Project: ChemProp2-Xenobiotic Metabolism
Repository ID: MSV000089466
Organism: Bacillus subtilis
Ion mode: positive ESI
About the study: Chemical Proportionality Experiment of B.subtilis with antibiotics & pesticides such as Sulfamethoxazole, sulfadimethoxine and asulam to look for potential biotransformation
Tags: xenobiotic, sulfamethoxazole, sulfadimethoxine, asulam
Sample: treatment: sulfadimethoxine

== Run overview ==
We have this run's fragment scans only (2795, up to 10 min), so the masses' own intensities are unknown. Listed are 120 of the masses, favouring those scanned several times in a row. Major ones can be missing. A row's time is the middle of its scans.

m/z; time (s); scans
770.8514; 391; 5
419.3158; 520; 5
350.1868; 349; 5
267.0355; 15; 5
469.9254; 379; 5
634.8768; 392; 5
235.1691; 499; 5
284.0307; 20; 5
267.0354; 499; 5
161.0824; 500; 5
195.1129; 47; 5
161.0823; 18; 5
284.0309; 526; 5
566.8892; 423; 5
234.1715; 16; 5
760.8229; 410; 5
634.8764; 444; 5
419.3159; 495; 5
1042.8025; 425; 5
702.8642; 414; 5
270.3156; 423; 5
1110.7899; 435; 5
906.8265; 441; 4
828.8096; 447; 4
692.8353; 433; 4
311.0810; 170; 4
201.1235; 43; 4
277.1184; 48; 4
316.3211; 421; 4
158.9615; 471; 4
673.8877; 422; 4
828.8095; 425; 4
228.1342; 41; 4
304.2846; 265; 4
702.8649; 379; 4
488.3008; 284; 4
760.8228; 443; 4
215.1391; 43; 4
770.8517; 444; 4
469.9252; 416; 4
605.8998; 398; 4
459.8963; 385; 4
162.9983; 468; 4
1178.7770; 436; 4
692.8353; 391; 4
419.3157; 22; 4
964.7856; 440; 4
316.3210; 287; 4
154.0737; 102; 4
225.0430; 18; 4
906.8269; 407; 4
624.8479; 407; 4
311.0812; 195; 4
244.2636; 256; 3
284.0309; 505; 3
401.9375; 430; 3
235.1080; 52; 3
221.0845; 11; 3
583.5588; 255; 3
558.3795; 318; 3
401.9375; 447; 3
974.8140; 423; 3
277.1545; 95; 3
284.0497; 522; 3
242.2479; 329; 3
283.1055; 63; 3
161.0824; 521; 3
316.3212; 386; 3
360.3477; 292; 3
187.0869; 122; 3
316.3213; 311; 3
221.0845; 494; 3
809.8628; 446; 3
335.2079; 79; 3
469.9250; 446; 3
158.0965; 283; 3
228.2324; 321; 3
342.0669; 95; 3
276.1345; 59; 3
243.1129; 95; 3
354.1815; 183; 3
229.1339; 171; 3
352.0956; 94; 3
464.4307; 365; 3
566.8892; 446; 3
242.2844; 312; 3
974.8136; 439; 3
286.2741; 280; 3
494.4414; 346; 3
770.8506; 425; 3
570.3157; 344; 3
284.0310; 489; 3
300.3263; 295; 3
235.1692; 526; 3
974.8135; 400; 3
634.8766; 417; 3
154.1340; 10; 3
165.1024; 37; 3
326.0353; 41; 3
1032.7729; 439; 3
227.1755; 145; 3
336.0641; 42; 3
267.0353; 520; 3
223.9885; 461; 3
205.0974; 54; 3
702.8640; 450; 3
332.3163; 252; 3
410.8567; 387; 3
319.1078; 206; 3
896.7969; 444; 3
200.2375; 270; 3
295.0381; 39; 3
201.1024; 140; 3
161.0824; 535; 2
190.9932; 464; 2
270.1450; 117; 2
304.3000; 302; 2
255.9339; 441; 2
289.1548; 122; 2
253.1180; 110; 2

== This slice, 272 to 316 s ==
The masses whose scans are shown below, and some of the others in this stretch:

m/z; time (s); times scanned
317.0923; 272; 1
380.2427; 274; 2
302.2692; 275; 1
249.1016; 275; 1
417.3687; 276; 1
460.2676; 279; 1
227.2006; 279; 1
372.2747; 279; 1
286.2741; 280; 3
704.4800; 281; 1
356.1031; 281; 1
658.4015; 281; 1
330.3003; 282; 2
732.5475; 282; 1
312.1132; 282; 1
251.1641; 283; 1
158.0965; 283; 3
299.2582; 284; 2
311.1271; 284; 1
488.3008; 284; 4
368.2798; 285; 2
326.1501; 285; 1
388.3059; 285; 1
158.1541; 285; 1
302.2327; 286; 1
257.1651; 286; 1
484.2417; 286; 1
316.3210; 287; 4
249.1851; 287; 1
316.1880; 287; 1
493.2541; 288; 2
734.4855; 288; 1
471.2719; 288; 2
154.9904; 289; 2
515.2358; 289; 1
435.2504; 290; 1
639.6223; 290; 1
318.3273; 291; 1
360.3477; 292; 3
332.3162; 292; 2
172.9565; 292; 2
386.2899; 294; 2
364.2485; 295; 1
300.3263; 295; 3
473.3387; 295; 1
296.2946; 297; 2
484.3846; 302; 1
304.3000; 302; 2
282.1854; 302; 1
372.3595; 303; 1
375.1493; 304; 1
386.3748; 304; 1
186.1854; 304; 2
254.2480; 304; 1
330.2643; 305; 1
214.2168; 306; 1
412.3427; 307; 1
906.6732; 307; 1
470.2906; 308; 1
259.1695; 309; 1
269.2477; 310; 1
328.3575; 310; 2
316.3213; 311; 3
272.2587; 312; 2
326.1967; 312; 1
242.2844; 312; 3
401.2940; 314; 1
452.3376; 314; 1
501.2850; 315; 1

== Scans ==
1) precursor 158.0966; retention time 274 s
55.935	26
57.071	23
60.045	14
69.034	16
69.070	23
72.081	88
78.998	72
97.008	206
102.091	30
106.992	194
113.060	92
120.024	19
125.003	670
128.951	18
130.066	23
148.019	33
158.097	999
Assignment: No confident formula. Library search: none.

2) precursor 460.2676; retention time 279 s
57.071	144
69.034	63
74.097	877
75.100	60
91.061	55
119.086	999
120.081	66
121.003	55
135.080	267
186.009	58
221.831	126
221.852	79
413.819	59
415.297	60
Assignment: Small ions: 135.080 C9H11O+, 120.081 C8H10N+, 119.086 C9H11+, 69.034 C4H5O+. No confident formula. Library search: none.

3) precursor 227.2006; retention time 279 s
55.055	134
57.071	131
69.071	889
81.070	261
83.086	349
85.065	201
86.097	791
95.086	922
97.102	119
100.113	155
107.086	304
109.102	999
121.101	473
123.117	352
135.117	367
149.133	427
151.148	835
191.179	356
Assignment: Mass differences fit 2 H2O to 191.179. Small ions: 151.148 C11H19+, 123.117 C9H15+, 109.102 C8H13+, 97.102 C7H13+, 95.086 C7H11+, 85.065 C5H9O+, 83.086 C6H11+, 81.070 C6H9+. No confident formula. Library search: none.

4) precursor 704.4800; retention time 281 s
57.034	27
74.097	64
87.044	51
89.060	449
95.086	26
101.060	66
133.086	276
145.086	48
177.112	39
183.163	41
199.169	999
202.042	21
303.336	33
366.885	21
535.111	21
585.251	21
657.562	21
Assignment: Small ions: 133.086 C6H13O3+, 101.060 C5H9O2+, 89.060 C4H9O2+, 87.044 C4H7O2+, 74.097 C4H12N+. Often a marker: 133.086 (polyethylene glycol unit), 89.060 (polyethylene glycol unit); isomers are possible. Candidate ion formulas, none certain: C33H70NO14+, score 0.47. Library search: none.

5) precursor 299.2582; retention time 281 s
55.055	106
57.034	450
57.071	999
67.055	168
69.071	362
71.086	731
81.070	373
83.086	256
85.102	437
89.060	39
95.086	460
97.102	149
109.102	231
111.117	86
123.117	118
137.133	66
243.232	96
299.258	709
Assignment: Tentatively the lipid MG 15:0 (C18H36O4, [M+H-H2O]+).
Peak formulas, by exact mass:
m/z 55.055 C4H7+
m/z 57.034 C3H5O+
m/z 57.071 C4H9+
m/z 67.055 C5H7+
m/z 69.071 C5H9+
m/z 71.086 C5H11+
m/z 81.070 C6H9+
m/z 83.086 C6H11+
m/z 85.102 C6H13+
m/z 95.086 C7H11+
m/z 97.102 C7H13+
m/z 109.102 C8H13+
m/z 111.117 C8H15+
m/z 123.117 C9H15+
m/z 137.133 C10H17+
m/z 243.232 C15H31O2+
m/z 299.258 precursor

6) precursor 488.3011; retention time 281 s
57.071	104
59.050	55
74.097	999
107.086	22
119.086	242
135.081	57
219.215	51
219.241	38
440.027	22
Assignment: Best ion formula, uncertain: C28H42NO6+. This scan alone may not settle the call.
Peak formulas, by exact mass:
m/z 57.071 C4H9+
m/z 59.050 C3H7O+
m/z 74.097 C4H12N+
m/z 119.086 C9H11+
m/z 135.081 C9H11O+

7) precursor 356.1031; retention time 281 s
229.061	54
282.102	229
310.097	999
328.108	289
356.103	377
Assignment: Likely Pityriacitrin B, O=C(O)c1cc2c([nH]c3ccccc32)c(C(=O)c2c[nH]c3ccccc23)n1 (C21H13N3O3, [M+H]+). Likely class: Harmala alkaloids.
Structure candidates for C21H13N3O3 [M+H]+, most likely first:
Pityriacitrin B, O=C(O)c1cc2c([nH]c3ccccc32)c(C(=O)c2c[nH]c3ccccc23)n1 (0.74)
something else (0.26)
Peak formulas, by exact mass:
m/z 229.061 C12H9N2O3+
m/z 282.102 C19H12N3+
m/z 310.097 C20H12N3O+
m/z 328.108 C20H14N3O2+
m/z 356.103 precursor

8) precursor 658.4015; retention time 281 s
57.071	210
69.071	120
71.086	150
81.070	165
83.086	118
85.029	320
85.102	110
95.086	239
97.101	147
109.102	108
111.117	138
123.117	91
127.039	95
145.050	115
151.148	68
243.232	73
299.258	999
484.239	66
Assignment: Best ion formula, uncertain: C30H60NO14+.
Peak formulas, by exact mass:
m/z 57.071 C4H9+
m/z 69.071 C5H9+
m/z 71.086 C5H11+
m/z 81.070 C6H9+
m/z 83.086 C6H11+
m/z 85.029 C4H5O2+
m/z 85.102 C6H13+
m/z 95.086 C7H11+
m/z 97.101 C7H13+
m/z 109.102 C8H13+
m/z 111.117 C8H15+
m/z 123.117 C9H15+
m/z 127.039 C6H7O3+
m/z 145.050 C6H9O4+
m/z 151.148 C11H19+
m/z 243.232 C15H31O2+
m/z 299.258 C18H35O3+
m/z 484.239 C20H38NO12+

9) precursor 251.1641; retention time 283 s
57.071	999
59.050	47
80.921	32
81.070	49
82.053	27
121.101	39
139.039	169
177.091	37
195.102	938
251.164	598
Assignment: Likely 3,5-Di-Tert-Butyl-4-Hydroxybenzoic Acid, CC(C)(C)c1cc(C(=O)O)cc(C(C)(C)C)c1O (C15H22O3, [M+H]+).
Structure candidates for C15H22O3 [M+H]+, most likely first:
3,5-Di-Tert-Butyl-4-Hydroxybenzoic Acid, CC(C)(C)c1cc(C(=O)O)cc(C(C)(C)C)c1O (0.70)
something else (0.30)
Peak formulas, by exact mass:
m/z 57.071 C4H9+
m/z 59.050 C3H7O+
m/z 81.070 C6H9+
m/z 139.039 C7H7O3+
m/z 195.102 C11H15O3+
m/z 251.164 precursor

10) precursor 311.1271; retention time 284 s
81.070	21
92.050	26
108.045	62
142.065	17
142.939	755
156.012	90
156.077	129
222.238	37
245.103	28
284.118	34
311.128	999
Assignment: Best ion formula, uncertain: C19H19O4+. The call may need more than this one scan.

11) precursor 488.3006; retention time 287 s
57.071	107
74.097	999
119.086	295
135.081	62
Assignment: Best ion formula, uncertain: C28H42NO6+. This scan alone may not settle the call.
Peak formulas, by exact mass:
m/z 57.071 C4H9+
m/z 74.097 C4H12N+
m/z 119.086 C9H11+
m/z 135.081 C9H11O+

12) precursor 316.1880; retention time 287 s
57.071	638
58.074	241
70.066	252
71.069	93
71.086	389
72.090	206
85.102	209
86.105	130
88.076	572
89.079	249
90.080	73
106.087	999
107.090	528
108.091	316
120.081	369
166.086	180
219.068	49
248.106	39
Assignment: Small ions: 120.081 C8H10N+, 106.087 C4H12NO2+, 88.076 C4H10NO+, 85.102 C6H13+. Often a marker: 120.081 (phenylalanine immonium); isomers are possible. No confident formula. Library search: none.

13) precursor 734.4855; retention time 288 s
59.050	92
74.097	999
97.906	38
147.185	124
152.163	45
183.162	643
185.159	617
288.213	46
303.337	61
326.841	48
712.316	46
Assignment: [2M+NH4]+ of C21H30N2O3; best candidate, uncertain: C10:0 N-Acyl Tryptophan, CCCCCCCCCC(=O)NC(Cc1c[nH]c2ccccc12)C(=O)O. Another ion of the same compound would help confirm this.
Peak formulas, by exact mass:
m/z 59.050 C3H7O+
m/z 74.097 C4H12N+

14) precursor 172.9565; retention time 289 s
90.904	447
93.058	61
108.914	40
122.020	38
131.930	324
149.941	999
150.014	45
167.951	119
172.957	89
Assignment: Likely inorganic or metal-containing ion.

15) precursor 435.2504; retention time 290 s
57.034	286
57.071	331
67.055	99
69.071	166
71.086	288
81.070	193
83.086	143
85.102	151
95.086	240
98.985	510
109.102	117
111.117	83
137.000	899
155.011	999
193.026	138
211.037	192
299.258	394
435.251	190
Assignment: Tentatively the lipid LPG 15:0 (C21H43O9P, [M+H-2H2O]+).
Peak formulas, by exact mass:
m/z 57.034 C3H5O+
m/z 57.071 C4H9+
m/z 67.055 C5H7+
m/z 69.071 C5H9+
m/z 71.086 C5H11+
m/z 81.070 C6H9+
m/z 83.086 C6H11+
m/z 85.102 C6H13+
m/z 95.086 C7H11+
m/z 98.985 H4O4P+
m/z 109.102 C8H13+
m/z 111.117 C8H15+
m/z 137.000 C3H6O4P+
m/z 155.011 C3H8O5P+
m/z 193.026 C6H10O5P+
m/z 211.037 C6H12O6P+
m/z 299.258 C18H35O3+
m/z 435.251 precursor

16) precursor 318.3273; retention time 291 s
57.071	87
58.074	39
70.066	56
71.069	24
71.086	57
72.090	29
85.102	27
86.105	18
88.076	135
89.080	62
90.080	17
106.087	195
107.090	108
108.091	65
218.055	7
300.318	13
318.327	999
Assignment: Small ions: 106.087 C4H12NO2+, 88.076 C4H10NO+, 85.102 C6H13+. No confident formula. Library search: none.

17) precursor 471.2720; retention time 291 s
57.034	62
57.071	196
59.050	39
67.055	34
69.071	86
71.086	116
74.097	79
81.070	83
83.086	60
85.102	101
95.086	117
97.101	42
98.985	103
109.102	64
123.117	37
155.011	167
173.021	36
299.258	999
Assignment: Appears at about the same time as scan 15, and together they fit one molecule, C21H43O9P, as [M+H-2H2O]+ there and [M+H]+ here. Lipid LPG 15:0 (C21H43O9P, [M+H]+); chains and positions are not fixed.
Peak formulas, by exact mass:
m/z 57.034 C3H5O+
m/z 57.071 C4H9+
m/z 69.071 C5H9+
m/z 71.086 C5H11+
m/z 81.070 C6H9+
m/z 83.086 C6H11+
m/z 85.102 C6H13+
m/z 95.086 C7H11+
m/z 97.101 C7H13+
m/z 98.985 H4O4P+
m/z 109.102 C8H13+
m/z 155.011 C3H8O5P+
m/z 299.258 C18H35O3+

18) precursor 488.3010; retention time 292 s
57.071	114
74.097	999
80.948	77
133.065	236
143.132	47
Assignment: Best ion formula, uncertain: C28H42NO6+. This scan alone may not settle the call.
Peak formulas, by exact mass:
m/z 57.071 C4H9+
m/z 74.097 C4H12N+
m/z 133.065 C9H9O+

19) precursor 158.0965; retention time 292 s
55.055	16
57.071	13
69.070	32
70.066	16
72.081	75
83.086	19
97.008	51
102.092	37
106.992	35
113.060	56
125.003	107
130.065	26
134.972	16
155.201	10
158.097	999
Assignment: Mass differences fit C2H4 to 130.065. Small ions: 130.065 C9H8N+, 83.086 C6H11+. Often a marker: 130.065 (indole methylene); isomers are possible. No confident formula. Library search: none.

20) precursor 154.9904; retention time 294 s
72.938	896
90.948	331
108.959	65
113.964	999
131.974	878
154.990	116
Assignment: Likely inorganic or metal-containing ion.

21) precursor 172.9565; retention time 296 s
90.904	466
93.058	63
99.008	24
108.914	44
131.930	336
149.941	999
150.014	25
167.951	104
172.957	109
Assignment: Likely inorganic or metal-containing ion.

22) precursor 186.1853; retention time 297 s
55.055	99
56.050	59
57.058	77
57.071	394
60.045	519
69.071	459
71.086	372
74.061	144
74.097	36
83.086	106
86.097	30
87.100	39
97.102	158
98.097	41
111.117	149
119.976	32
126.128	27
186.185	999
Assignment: Likely formula C11H23NO ([M+H]+, ion C11H24NO+).
Peak formulas, by exact mass:
m/z 55.055 C4H7+
m/z 56.050 C3H6N+
m/z 57.071 C4H9+
m/z 60.045 C2H6NO+
m/z 69.071 C5H9+
m/z 71.086 C5H11+
m/z 74.061 C3H8NO+
m/z 74.097 C4H12N+
m/z 83.086 C6H11+
m/z 86.097 C5H12N+
m/z 97.102 C7H13+
m/z 98.097 C6H12N+
m/z 111.117 C8H15+
m/z 126.128 C8H16N+
m/z 186.185 precursor

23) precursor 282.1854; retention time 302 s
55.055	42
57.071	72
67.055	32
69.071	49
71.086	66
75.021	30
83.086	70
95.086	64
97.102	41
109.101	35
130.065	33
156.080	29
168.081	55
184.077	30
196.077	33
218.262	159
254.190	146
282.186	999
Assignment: Best ion formula, uncertain: C19H24NO+.
Peak formulas, by exact mass:
m/z 55.055 C4H7+
m/z 57.071 C4H9+
m/z 67.055 C5H7+
m/z 69.071 C5H9+
m/z 71.086 C5H11+
m/z 83.086 C6H11+
m/z 95.086 C7H11+
m/z 97.102 C7H13+
m/z 109.101 C8H13+
m/z 130.065 C9H8N+
m/z 168.081 C12H10N+
m/z 184.077 C12H10NO+
m/z 196.077 C13H10NO+
m/z 254.190 C18H24N+
m/z 282.186 precursor

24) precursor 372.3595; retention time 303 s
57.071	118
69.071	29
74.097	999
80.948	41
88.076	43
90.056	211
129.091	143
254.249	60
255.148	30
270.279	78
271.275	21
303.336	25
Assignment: Small ions: 129.091 C7H13O2+, 90.056 C3H8NO2+. No confident formula. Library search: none.

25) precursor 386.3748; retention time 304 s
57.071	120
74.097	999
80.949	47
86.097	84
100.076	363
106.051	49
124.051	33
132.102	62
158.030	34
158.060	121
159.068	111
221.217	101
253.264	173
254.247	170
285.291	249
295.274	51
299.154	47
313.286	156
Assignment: Small ions: 158.060 C10H8NO+, 132.102 C6H14NO2+, 100.076 C5H10NO+, 86.097 C5H12N+. No confident formula. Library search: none.

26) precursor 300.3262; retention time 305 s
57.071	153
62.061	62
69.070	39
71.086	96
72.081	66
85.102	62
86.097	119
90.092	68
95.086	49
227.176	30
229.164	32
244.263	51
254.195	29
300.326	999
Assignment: Likely formula C19H41NO ([M+H]+, ion C19H42NO+).
Peak formulas, by exact mass:
m/z 57.071 C4H9+
m/z 62.061 C2H8NO+
m/z 69.070 C5H9+
m/z 71.086 C5H11+
m/z 72.081 C4H10N+
m/z 85.102 C6H13+
m/z 86.097 C5H12N+
m/z 90.092 C4H12NO+
m/z 95.086 C7H11+
m/z 244.263 C15H34NO+
m/z 300.326 precursor

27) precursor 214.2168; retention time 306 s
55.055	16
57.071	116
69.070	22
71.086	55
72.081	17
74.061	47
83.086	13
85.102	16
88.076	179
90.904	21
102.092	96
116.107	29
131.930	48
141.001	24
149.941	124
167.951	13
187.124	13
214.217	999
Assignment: Likely formula C13H27NO ([M+H]+, ion C13H28NO+).
Structure candidates for C13H27NO [M+H]+, most likely first:
Tridecanamide, CCCCCCCCCCCCC(N)=O (0.50)
something else (0.50)
Peak formulas, by exact mass:
m/z 55.055 C4H7+
m/z 57.071 C4H9+
m/z 69.070 C5H9+
m/z 71.086 C5H11+
m/z 72.081 C4H10N+
m/z 74.061 C3H8NO+
m/z 83.086 C6H11+
m/z 85.102 C6H13+
m/z 88.076 C4H10NO+
m/z 102.092 C5H12NO+
m/z 116.107 C6H14NO+
m/z 214.217 precursor

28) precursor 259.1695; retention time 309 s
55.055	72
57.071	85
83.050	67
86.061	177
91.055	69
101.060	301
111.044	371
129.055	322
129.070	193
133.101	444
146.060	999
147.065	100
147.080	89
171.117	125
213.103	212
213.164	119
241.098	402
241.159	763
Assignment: The ion is C17H23O2+.
Structure candidates for C17H22O2 [M+H]+, most likely first:
Cicutoxin, CCCC(O)C=CC=CC=CC#CC#CCCCO (0.07)
something else (0.93)
Peak formulas, by exact mass:
m/z 55.055 C4H7+
m/z 57.071 C4H9+
m/z 83.050 C5H7O+
m/z 91.055 C7H7+
m/z 101.060 C5H9O2+
m/z 111.044 C6H7O2+
m/z 129.070 C10H9+
m/z 133.101 C10H13+
m/z 147.080 C10H11O+
m/z 171.117 C13H15+
m/z 213.164 C16H21+
m/z 241.159 C17H21O+

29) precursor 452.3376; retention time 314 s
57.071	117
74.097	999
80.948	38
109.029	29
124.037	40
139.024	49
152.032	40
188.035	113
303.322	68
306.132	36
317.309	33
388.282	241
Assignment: Small ions: 74.097 C4H12N+. Candidate ion formulas, none certain: C26H46NO5+, score 0.36. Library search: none.

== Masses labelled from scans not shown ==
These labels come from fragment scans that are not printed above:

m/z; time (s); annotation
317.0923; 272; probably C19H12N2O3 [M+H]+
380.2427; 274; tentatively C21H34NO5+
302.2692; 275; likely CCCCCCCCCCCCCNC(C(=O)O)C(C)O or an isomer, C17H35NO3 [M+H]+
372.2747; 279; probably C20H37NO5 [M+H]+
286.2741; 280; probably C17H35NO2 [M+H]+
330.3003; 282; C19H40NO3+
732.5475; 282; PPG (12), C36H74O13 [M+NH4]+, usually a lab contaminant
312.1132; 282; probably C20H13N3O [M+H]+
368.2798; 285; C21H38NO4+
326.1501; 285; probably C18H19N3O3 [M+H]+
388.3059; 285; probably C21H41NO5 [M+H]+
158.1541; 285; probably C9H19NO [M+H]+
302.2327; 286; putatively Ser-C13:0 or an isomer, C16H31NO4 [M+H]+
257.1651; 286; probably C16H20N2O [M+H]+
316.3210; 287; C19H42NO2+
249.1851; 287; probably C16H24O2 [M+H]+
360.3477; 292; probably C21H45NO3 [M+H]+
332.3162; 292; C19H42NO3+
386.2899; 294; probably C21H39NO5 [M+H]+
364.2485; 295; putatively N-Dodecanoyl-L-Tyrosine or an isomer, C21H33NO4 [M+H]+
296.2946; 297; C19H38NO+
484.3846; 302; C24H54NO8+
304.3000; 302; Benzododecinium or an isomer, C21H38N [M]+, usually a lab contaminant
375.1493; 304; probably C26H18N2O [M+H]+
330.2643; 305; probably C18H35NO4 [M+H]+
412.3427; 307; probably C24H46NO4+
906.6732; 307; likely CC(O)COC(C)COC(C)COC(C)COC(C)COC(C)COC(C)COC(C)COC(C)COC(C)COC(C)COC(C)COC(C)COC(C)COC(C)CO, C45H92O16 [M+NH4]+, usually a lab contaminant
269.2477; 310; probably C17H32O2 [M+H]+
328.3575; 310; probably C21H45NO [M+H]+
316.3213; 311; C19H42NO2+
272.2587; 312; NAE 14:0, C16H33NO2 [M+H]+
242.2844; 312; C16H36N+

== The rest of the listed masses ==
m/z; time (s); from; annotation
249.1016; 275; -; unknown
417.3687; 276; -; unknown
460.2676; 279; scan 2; unknown
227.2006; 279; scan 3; unknown
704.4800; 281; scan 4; unknown
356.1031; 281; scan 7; likely Pityriacitrin B, C21H13N3O3 [M+H]+
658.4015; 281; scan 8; tentatively C30H60NO14+
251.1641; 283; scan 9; likely 3,5-Di-Tert-Butyl-4-Hydroxybenzoic Acid, C15H22O3 [M+H]+, usually a lab contaminant
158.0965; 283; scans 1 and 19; unknown
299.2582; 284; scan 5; tentatively MG 15:0, C18H36O4 [M+H-H2O]+
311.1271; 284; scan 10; tentatively C19H19O4+
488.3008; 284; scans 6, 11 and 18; tentatively C28H42NO6+
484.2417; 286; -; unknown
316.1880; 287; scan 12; unknown
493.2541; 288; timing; probably [M+Na]+ of the molecule that gives 471.2719 (LPG 15:0)
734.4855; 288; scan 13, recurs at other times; tentatively C10:0 N-Acyl Tryptophan, C21H30N2O3 [2M+NH4]+ (perhaps background, or a peak's tail)
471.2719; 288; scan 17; LPG 15:0, C21H43O9P [M+H]+
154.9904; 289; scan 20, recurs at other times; probably an inorganic or metal-containing ion (perhaps background, or a peak's tail)
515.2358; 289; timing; probably [M+2Na-H]+ of the molecule that gives 471.2719 (LPG 15:0)
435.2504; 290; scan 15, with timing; probably [M+H-2H2O]+ of the molecule that gives 471.2719 (LPG 15:0)
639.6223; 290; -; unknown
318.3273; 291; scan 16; unknown
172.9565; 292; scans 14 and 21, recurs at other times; probably an inorganic or metal-containing ion (perhaps background, or a peak's tail)
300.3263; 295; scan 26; probably C19H41NO [M+H]+
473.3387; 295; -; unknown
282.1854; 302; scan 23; tentatively C19H24NO+
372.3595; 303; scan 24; unknown
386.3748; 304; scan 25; unknown
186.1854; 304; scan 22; probably C11H23NO [M+H]+
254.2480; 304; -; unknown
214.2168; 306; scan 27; probably C13H27NO [M+H]+
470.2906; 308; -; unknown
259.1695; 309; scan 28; C17H23O2+
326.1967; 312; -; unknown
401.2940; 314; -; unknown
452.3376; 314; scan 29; unknown
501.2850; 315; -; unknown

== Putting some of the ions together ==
- At 288 s, 4 masses probably come from one molecule, LPG 15:0 (C21H43O9P): 471.2719 [M+H]+, 493.2541 [M+Na]+, 435.2504 [M+H-2H2O]+ and 515.2358 [M+2Na-H]+.